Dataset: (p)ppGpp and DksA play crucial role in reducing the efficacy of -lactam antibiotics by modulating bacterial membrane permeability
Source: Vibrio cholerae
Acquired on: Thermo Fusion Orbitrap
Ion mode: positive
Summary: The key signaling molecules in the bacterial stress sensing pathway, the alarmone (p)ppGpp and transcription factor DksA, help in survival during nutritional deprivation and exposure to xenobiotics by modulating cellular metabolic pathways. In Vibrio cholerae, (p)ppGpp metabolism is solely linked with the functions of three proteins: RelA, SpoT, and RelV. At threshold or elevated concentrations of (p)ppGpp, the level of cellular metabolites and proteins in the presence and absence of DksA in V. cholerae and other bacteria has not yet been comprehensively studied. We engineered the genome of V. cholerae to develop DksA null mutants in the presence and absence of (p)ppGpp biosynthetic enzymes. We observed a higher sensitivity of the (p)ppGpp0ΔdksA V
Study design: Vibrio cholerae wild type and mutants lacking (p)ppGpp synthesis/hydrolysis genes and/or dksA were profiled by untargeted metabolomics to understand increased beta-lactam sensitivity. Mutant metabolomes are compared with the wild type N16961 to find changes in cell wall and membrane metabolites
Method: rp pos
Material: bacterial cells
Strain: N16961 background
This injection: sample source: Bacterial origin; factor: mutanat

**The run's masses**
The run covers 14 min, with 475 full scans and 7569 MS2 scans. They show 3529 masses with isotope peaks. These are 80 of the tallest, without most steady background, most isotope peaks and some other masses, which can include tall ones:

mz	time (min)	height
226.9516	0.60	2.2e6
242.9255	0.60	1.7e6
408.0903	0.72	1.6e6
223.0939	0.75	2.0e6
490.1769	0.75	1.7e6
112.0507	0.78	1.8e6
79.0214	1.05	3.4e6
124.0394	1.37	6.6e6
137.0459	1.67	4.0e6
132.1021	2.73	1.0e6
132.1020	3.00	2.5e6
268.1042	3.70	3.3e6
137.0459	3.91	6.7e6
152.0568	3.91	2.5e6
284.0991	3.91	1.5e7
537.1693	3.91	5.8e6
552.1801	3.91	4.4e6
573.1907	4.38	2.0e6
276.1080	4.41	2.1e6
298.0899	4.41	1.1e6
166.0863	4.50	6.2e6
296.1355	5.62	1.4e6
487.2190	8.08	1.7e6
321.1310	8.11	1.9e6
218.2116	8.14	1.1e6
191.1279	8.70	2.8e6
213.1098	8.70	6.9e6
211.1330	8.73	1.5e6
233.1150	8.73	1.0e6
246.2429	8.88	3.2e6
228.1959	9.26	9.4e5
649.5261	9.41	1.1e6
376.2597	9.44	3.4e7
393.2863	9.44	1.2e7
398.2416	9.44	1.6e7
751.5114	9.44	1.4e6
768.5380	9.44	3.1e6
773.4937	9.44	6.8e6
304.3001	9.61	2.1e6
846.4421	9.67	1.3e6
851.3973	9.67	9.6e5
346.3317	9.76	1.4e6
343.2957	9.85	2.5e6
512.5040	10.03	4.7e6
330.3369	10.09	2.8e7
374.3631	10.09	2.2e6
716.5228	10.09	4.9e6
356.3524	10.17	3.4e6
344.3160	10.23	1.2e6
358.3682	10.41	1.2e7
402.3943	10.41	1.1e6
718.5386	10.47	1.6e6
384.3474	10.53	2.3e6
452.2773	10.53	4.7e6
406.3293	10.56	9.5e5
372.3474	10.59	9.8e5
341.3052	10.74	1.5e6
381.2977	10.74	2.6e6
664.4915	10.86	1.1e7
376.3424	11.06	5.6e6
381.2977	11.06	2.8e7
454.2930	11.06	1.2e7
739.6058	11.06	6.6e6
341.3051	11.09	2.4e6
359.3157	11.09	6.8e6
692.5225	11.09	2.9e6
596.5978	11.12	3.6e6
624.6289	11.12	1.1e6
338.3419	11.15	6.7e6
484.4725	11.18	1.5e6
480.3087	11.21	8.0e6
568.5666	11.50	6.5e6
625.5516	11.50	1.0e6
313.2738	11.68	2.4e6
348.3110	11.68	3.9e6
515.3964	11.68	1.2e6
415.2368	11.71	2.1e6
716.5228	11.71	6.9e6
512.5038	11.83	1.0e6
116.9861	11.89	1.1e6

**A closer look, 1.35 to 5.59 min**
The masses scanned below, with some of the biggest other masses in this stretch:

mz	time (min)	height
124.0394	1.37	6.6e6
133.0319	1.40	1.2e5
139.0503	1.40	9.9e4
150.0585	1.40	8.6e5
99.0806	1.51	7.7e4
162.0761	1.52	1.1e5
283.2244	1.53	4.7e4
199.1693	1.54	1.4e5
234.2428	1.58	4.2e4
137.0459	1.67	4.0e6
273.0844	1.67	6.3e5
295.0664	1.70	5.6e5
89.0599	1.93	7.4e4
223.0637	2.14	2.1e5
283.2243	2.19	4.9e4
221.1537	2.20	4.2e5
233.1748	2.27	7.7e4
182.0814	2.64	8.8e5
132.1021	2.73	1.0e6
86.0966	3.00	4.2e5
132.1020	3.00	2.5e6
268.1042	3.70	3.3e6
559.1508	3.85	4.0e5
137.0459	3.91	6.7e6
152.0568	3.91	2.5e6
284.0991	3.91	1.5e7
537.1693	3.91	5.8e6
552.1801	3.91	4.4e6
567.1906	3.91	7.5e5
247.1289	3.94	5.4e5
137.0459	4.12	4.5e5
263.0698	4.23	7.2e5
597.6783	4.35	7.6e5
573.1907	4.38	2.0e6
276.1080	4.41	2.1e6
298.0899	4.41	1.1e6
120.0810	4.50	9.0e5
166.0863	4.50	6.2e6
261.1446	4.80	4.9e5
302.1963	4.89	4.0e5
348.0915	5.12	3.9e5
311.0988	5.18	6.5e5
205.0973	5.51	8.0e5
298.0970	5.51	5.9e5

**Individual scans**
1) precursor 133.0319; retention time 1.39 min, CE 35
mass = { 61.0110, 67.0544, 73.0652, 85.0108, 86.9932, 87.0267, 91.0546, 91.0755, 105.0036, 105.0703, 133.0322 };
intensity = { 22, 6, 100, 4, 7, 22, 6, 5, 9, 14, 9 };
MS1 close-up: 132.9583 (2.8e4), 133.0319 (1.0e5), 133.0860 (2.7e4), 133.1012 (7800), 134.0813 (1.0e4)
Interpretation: Composition C5H9O2S+; not identified further.
Peak assignments:
- m/z 133.0322 precursor
- m/z 87.0267 C4H7S+ loss of CH2O2
- m/z 85.0108 C4H5S+ loss of CH4O2
- m/z 73.0652 C4H9O+ loss of COS
- m/z 67.0544 C5H7+ loss of H2O2S
- m/z 61.0110 C2H5S+ loss of C3H4O2

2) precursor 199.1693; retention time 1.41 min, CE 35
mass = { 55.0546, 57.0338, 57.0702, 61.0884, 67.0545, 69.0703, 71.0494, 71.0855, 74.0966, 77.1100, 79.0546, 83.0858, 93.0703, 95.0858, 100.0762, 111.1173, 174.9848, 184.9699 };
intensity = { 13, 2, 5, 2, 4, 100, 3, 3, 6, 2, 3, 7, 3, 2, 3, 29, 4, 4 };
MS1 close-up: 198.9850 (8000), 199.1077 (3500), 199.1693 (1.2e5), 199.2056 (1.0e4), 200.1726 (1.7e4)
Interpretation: Composition C12H23O2+; not identified further.
Peak assignments:
- m/z 111.1173 C8H15+ loss of C4H8O2
- m/z 83.0858 C6H11+
- m/z 69.0703 C5H9+
- m/z 57.0702 C4H9+
- m/z 55.0546 C4H7+

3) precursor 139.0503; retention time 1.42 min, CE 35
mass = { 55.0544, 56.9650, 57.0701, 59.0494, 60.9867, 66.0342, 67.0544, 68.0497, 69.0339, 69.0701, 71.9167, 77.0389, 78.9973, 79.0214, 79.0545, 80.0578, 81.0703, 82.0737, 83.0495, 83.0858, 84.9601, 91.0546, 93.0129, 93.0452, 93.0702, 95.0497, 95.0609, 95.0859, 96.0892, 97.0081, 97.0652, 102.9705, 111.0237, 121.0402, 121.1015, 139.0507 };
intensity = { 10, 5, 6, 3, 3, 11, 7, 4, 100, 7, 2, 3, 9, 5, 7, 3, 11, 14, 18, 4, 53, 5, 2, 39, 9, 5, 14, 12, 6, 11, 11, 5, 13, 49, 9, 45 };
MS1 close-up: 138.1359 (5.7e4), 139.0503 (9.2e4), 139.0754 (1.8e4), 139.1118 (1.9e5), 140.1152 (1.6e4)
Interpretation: Likely formula C6H6N2O2 ([M+H]+, ion C6H7N2O2+).
Ranked candidates for C6H6N2O2 [M+H]+:
- Urocanic acid, O=C(O)C=Cc1cnc[nH]1, p=0.44
- 2-(1H-pyrimidin-6-ylidene)acetic acid, O=C(O)C=C1C=CN=CN1, p=0.10
- 2-cyanoethyl-isoxazolin-5-one, N#CCCC1=NOC(=O)C1, p=0.03
- 1H-1,4-diazepine-7-carboxylic acid, O=C(O)C1=CC=NC=CN1, p=0.03
- 3-imino-4H-pyridine-2-carboxylic acid, N=C1CC=CN=C1C(=O)O, p=0.03
- other, p=0.37
Peak assignments:
- m/z 139.0507 precursor
- m/z 121.0402 C6H5N2O+ loss of H2O
- m/z 95.0609 C5H7N2+ loss of CO2
- m/z 93.0452 C5H5N2+ loss of CH2O2
- m/z 83.0495 C5H7O+ loss of CN2O
- m/z 69.0339 C4H5O+ loss of C2H2N2O
- m/z 68.0497 C4H6N+ loss of C2HNO2
- m/z 67.0544 C5H7+ loss of CN2O2
- m/z 66.0342 C4H4N+ loss of C2H3NO2
- m/z 55.0544 C4H7+ loss of C2N2O2

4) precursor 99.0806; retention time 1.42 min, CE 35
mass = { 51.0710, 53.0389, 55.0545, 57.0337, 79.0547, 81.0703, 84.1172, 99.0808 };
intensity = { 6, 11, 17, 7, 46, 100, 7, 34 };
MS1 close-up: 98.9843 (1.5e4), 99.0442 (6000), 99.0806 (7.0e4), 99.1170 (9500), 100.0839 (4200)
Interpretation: Likely formula C6H10O ([M+H]+, ion C6H11O+).
Ranked candidates for C6H10O [M+H]+:
- Cyclohexanone, O=C1CCCCC1, p=0.21
- 3-methylcyclopentanone, CC1CCC(=O)C1, p=0.08
- 4-hexen-3-one, CC=CC(=O)CC, p=0.07
- other, p=0.64
Peak assignments:
- m/z 99.0808 precursor
- m/z 81.0703 C6H9+ loss of H2O
- m/z 57.0337 C3H5O+ loss of C3H6
- m/z 55.0545 C4H7+ loss of C2H4O
- m/z 53.0389 C4H5+ loss of C2H6O

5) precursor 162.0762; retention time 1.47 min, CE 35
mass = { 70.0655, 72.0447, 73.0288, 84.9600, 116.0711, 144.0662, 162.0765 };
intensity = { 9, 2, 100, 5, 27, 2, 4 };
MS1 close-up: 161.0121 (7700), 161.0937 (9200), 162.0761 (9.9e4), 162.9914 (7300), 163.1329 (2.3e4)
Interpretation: Composition C6H12NO4+; not identified further.
Peak assignments:
- m/z 162.0765 precursor
- m/z 116.0711 C5H10NO2+ loss of CH2O2
- m/z 73.0288 C3H5O2+ loss of C3H7NO2
- m/z 70.0655 C4H8N+ loss of C2H4O4

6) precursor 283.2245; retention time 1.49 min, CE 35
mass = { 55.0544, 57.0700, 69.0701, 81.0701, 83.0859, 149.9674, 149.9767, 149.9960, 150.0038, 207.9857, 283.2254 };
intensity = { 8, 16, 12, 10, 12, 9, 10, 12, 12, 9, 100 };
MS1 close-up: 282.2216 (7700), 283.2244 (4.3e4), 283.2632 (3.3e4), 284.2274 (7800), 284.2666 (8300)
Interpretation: Likely formula C15H32O3 ([M+Na]+, ion C15H32NaO3+). This ion alone may not settle the call.
Peak assignments:
- m/z 283.2254 precursor
- m/z 83.0859 C6H11+
- m/z 81.0701 C6H9+
- m/z 69.0701 C5H9+
- m/z 57.0700 C4H9+
- m/z 55.0544 C4H7+

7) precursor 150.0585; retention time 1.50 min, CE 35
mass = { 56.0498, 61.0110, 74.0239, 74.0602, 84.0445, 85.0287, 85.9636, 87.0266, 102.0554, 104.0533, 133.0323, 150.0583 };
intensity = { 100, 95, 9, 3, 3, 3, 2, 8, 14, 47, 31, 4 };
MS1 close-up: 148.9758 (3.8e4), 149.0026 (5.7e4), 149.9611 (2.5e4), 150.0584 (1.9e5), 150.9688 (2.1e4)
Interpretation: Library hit: Methionine; C5H11NO2S; [M+H]+; CSCCC(N)C(=O)O. Isomers are not excluded.
Peak assignments:
- m/z 150.0583 precursor
- m/z 133.0323 C5H9O2S+ loss of NH3
- m/z 104.0533 C4H10NS+ loss of CH2O2
- m/z 102.0554 C4H8NO2+ loss of CH4S
- m/z 87.0266 C4H7S+ loss of CH5NO2
- m/z 85.0287 C4H5O2+
- m/z 84.0445 C4H6NO+
- m/z 74.0602 C3H8NO+ loss of C2H4OS
- m/z 74.0239 C2H4NO2+ loss of C3H8S
- m/z 61.0110 C2H5S+ loss of C3H7NO2
- m/z 56.0498 C3H6N+ loss of C2H6O2S

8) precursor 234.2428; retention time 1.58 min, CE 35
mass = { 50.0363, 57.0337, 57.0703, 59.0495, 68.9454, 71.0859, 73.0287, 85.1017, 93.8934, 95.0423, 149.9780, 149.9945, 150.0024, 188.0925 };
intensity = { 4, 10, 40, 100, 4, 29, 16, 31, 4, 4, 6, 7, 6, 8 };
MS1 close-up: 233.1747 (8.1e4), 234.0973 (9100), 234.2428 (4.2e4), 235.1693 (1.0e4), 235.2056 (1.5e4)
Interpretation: Likely formula C13H28O2 ([M+NH4]+, ion C13H32NO2+).
Peak assignments:
- m/z 85.1017 C6H13+
- m/z 71.0859 C5H11+
- m/z 59.0495 C3H7O+
- m/z 57.0703 C4H9+
- m/z 57.0337 C3H5O+

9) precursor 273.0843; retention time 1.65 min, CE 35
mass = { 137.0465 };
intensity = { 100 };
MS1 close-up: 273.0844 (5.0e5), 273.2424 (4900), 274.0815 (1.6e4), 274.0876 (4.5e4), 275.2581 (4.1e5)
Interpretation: Composition C10H9N8O2+; not identified further. Class: Imidazopyrimidines.
Peak assignments:
- m/z 137.0465 C5H5N4O+

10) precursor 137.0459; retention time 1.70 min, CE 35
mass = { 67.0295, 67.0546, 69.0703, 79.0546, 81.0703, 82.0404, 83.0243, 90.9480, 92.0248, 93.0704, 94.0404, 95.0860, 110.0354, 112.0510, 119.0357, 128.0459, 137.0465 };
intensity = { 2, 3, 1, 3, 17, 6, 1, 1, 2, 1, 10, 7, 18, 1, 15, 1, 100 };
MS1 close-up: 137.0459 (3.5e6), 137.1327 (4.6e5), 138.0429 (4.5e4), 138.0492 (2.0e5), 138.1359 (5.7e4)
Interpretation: [M+H]+ of Hypoxanthine (C5H4N4O); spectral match. O=c1[nH]cnc2[nH]cnc12 Stereochemistry is not determined.
Peak assignments:
- m/z 137.0465 precursor
- m/z 119.0357 C5H3N4+ loss of H2O
- m/z 110.0354 C4H4N3O+ loss of HCN
- m/z 94.0404 C4H4N3+ loss of HNCO
- m/z 92.0248 C4H2N3+ loss of CH3NO
- m/z 83.0243 C3H3N2O+ loss of C2H2N2
- m/z 82.0404 C3H4N3+ loss of C2HNO
- m/z 67.0295 C3H3N2+ loss of C2H2N2O

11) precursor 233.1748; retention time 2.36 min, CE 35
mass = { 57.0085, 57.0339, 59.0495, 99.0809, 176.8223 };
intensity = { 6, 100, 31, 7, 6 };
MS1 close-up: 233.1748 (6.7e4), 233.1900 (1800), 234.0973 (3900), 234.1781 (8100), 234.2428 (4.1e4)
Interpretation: Composition C12H25O4+; not identified further.
Ranked candidates:
- C=CCOCC(C)OCC(C)OCC(C)O as [M+H]+, p=0.15
- Tetrapropylene glycol, CC(O)COC(C)COC(C)COC(C)CO as [M+H-H2O]+, p=0.05
- other, p=0.80
Peak assignments:
- m/z 99.0809 C6H11O+
- m/z 59.0495 C3H7O+
- m/z 57.0339 C3H5O+

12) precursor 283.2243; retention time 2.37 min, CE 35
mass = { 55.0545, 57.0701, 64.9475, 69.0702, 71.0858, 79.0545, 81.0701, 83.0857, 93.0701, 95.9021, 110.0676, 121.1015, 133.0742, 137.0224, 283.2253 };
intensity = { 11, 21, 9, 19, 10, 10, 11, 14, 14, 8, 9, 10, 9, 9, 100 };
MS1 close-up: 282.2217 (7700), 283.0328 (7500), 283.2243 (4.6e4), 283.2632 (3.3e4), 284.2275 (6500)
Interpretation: Likely formula C15H32O3 ([M+Na]+, ion C15H32NaO3+). Class: Organooxygen compounds. This ion alone may not settle the call.
Peak assignments:
- m/z 283.2253 precursor
- m/z 121.1015 C9H13+
- m/z 93.0701 C7H9+
- m/z 83.0857 C6H11+
- m/z 81.0701 C6H9+
- m/z 79.0545 C6H7+
- m/z 71.0858 C5H11+
- m/z 69.0702 C5H9+
- m/z 57.0701 C4H9+
- m/z 55.0545 C4H7+

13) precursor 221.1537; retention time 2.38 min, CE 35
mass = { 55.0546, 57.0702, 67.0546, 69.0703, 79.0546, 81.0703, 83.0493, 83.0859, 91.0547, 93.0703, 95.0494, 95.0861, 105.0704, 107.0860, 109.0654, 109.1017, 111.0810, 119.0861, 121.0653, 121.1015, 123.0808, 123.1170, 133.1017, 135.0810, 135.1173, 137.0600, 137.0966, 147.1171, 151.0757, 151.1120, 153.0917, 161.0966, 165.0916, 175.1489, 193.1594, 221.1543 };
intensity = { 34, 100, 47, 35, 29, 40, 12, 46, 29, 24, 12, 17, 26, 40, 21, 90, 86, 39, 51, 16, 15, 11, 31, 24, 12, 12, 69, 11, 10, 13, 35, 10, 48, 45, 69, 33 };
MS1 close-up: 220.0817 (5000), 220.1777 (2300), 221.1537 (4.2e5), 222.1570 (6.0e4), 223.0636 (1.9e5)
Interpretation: Composition C14H21O2+; not identified further.
Peak assignments:
- m/z 221.1543 precursor
- m/z 193.1594 C13H21O+ loss of CO
- m/z 175.1489 C13H19+ loss of CH2O2
- m/z 165.0916 C10H13O2+ loss of C4H8
- m/z 161.0966 C11H13O+ loss of C3H8O
- m/z 153.0917 C9H13O2+ loss of C5H8
- m/z 151.1120 C10H15O+ loss of C4H6O
- m/z 151.0757 C9H11O2+ loss of C5H10
- m/z 147.1171 C11H15+ loss of C3H6O2
- m/z 137.0966 C9H13O+ loss of C5H8O
- m/z 137.0600 C8H9O2+ loss of C6H12
- m/z 135.1173 C10H15+ loss of C4H6O2
- m/z 135.0810 C9H11O+ loss of C5H10O
- m/z 133.1017 C10H13+ loss of C4H8O2
- m/z 123.1170 C9H15+ loss of C5H6O2
- m/z 123.0808 C8H11O+ loss of C6H10O
- m/z 121.1015 C9H13+
- m/z 121.0653 C8H9O+
- m/z 119.0861 C9H11+
- m/z 111.0810 C7H11O+
- m/z 109.1017 C8H13+
- m/z 109.0654 C7H9O+
- m/z 107.0860 C8H11+
- m/z 105.0704 C8H9+
- m/z 95.0861 C7H11+
- m/z 95.0494 C6H7O+
- m/z 93.0703 C7H9+
- m/z 91.0547 C7H7+
- m/z 83.0859 C6H11+
- m/z 83.0493 C5H7O+
- m/z 81.0703 C6H9+
- m/z 79.0546 C6H7+
- m/z 69.0703 C5H9+
- m/z 67.0546 C5H7+
- m/z 57.0702 C4H9+
- m/z 55.0546 C4H7+

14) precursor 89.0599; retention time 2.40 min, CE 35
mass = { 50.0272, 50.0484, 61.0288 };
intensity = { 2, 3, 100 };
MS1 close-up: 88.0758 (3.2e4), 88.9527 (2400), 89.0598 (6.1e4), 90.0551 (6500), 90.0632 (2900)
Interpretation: Composition C4H9O2+; not identified further.
Peak assignments:
- m/z 61.0288 C2H5O2+ loss of C2H4

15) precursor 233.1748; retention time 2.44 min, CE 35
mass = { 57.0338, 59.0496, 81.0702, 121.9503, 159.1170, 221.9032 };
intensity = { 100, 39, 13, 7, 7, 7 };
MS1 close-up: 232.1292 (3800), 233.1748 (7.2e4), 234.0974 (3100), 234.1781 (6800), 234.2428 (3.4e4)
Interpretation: Composition C12H25O4+; not identified further.
Ranked candidates:
- C=CCOCC(C)OCC(C)OCC(C)O as [M+H]+, p=0.05
- Tetrapropylene glycol, CC(O)COC(C)COC(C)COC(C)CO as [M+H-H2O]+, p=0.05
- other, p=0.90
Peak assignments:
- m/z 81.0702 C6H9+
- m/z 59.0496 C3H7O+
- m/z 57.0338 C3H5O+

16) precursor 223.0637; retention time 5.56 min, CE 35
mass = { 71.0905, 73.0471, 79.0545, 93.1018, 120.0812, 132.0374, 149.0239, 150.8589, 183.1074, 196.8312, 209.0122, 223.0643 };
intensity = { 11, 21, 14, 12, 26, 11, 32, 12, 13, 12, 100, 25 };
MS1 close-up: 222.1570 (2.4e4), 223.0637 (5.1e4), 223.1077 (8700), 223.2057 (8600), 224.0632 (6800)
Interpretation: By mass alone: 120.0812 C8H10N+, 79.0545 C6H7+.

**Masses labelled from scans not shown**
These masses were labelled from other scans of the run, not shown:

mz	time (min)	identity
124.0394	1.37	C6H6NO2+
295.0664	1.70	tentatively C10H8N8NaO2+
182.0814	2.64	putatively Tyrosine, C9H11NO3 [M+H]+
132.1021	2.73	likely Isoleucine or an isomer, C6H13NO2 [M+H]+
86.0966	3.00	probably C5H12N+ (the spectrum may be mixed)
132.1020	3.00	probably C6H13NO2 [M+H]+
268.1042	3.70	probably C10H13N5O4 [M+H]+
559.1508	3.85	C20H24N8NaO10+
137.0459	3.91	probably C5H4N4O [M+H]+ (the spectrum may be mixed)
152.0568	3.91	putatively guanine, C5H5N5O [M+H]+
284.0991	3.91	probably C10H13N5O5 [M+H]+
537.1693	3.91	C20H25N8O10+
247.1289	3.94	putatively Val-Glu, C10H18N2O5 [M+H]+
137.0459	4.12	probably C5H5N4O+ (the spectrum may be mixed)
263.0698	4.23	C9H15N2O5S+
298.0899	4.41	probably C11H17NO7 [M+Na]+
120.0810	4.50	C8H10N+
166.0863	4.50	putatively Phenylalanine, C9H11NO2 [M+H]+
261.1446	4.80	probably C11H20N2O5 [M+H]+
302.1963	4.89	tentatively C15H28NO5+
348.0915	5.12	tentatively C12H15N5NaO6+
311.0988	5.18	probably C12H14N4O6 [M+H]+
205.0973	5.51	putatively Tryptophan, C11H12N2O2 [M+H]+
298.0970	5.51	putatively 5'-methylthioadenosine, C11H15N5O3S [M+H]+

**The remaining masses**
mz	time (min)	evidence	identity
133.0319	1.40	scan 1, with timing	probably [M+H-NH3]+ of the molecule that gives 150.0585 (putatively Methionine)
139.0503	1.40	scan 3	probably C6H6N2O2 [M+H]+
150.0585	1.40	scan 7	putatively Methionine, C5H11NO2S [M+H]+
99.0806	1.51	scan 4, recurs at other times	probably C6H10O [M+H]+ (perhaps background, or a peak's tail)
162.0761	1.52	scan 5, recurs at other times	C6H12NO4+ (perhaps background, or a peak's tail)
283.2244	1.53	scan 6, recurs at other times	probably C15H32O3 [M+Na]+ (perhaps background, or a peak's tail)
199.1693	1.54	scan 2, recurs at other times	C12H23O2+ (perhaps background, or a peak's tail)
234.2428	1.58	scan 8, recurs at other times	probably C13H28O2 [M+NH4]+ (perhaps background, or a peak's tail)
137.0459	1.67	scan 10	putatively Hypoxanthine, C5H4N4O [M+H]+
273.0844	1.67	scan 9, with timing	probably [2M+H]+ of the molecule that gives 137.0459 (putatively Hypoxanthine)
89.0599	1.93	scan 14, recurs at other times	C4H9O2+ (perhaps background, or a peak's tail)
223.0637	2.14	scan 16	unknown
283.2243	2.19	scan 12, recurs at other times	probably C15H32O3 [M+Na]+ (perhaps background, or a peak's tail)
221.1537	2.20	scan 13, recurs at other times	C14H21O2+ (perhaps background, or a peak's tail)
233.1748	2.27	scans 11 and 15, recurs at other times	C12H25O4+ (perhaps background, or a peak's tail)
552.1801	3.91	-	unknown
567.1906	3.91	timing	probably [2M+H]+ of the molecule that gives 284.0991 (C10H13N5O5)
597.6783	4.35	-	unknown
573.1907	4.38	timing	probably [2M+Na]+ of the molecule that gives 298.0899 (C11H17NO7)
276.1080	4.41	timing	probably [M+H]+ of the molecule that gives 298.0899 (C11H17NO7)

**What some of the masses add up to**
- At 1.40 min, 2 masses probably come from one molecule, putatively Methionine (C5H11NO2S): 150.0585 [M+H]+ and 133.0319 [M+H-NH3]+.
- At 1.67 min, 2 masses probably come from one molecule, putatively Hypoxanthine (C5H4N4O): 137.0459 [M+H]+ and 273.0844 [2M+H]+.
- At 3.91 min, 2 masses probably come from one molecule, C10H13N5O5: 284.0991 [M+H]+ and 567.1906 [2M+H]+.
- At 4.41 min, 3 masses probably come from one molecule, C11H17NO7: 298.0899 [M+Na]+, 276.1080 [M+H]+ and 573.1907 [2M+Na]+.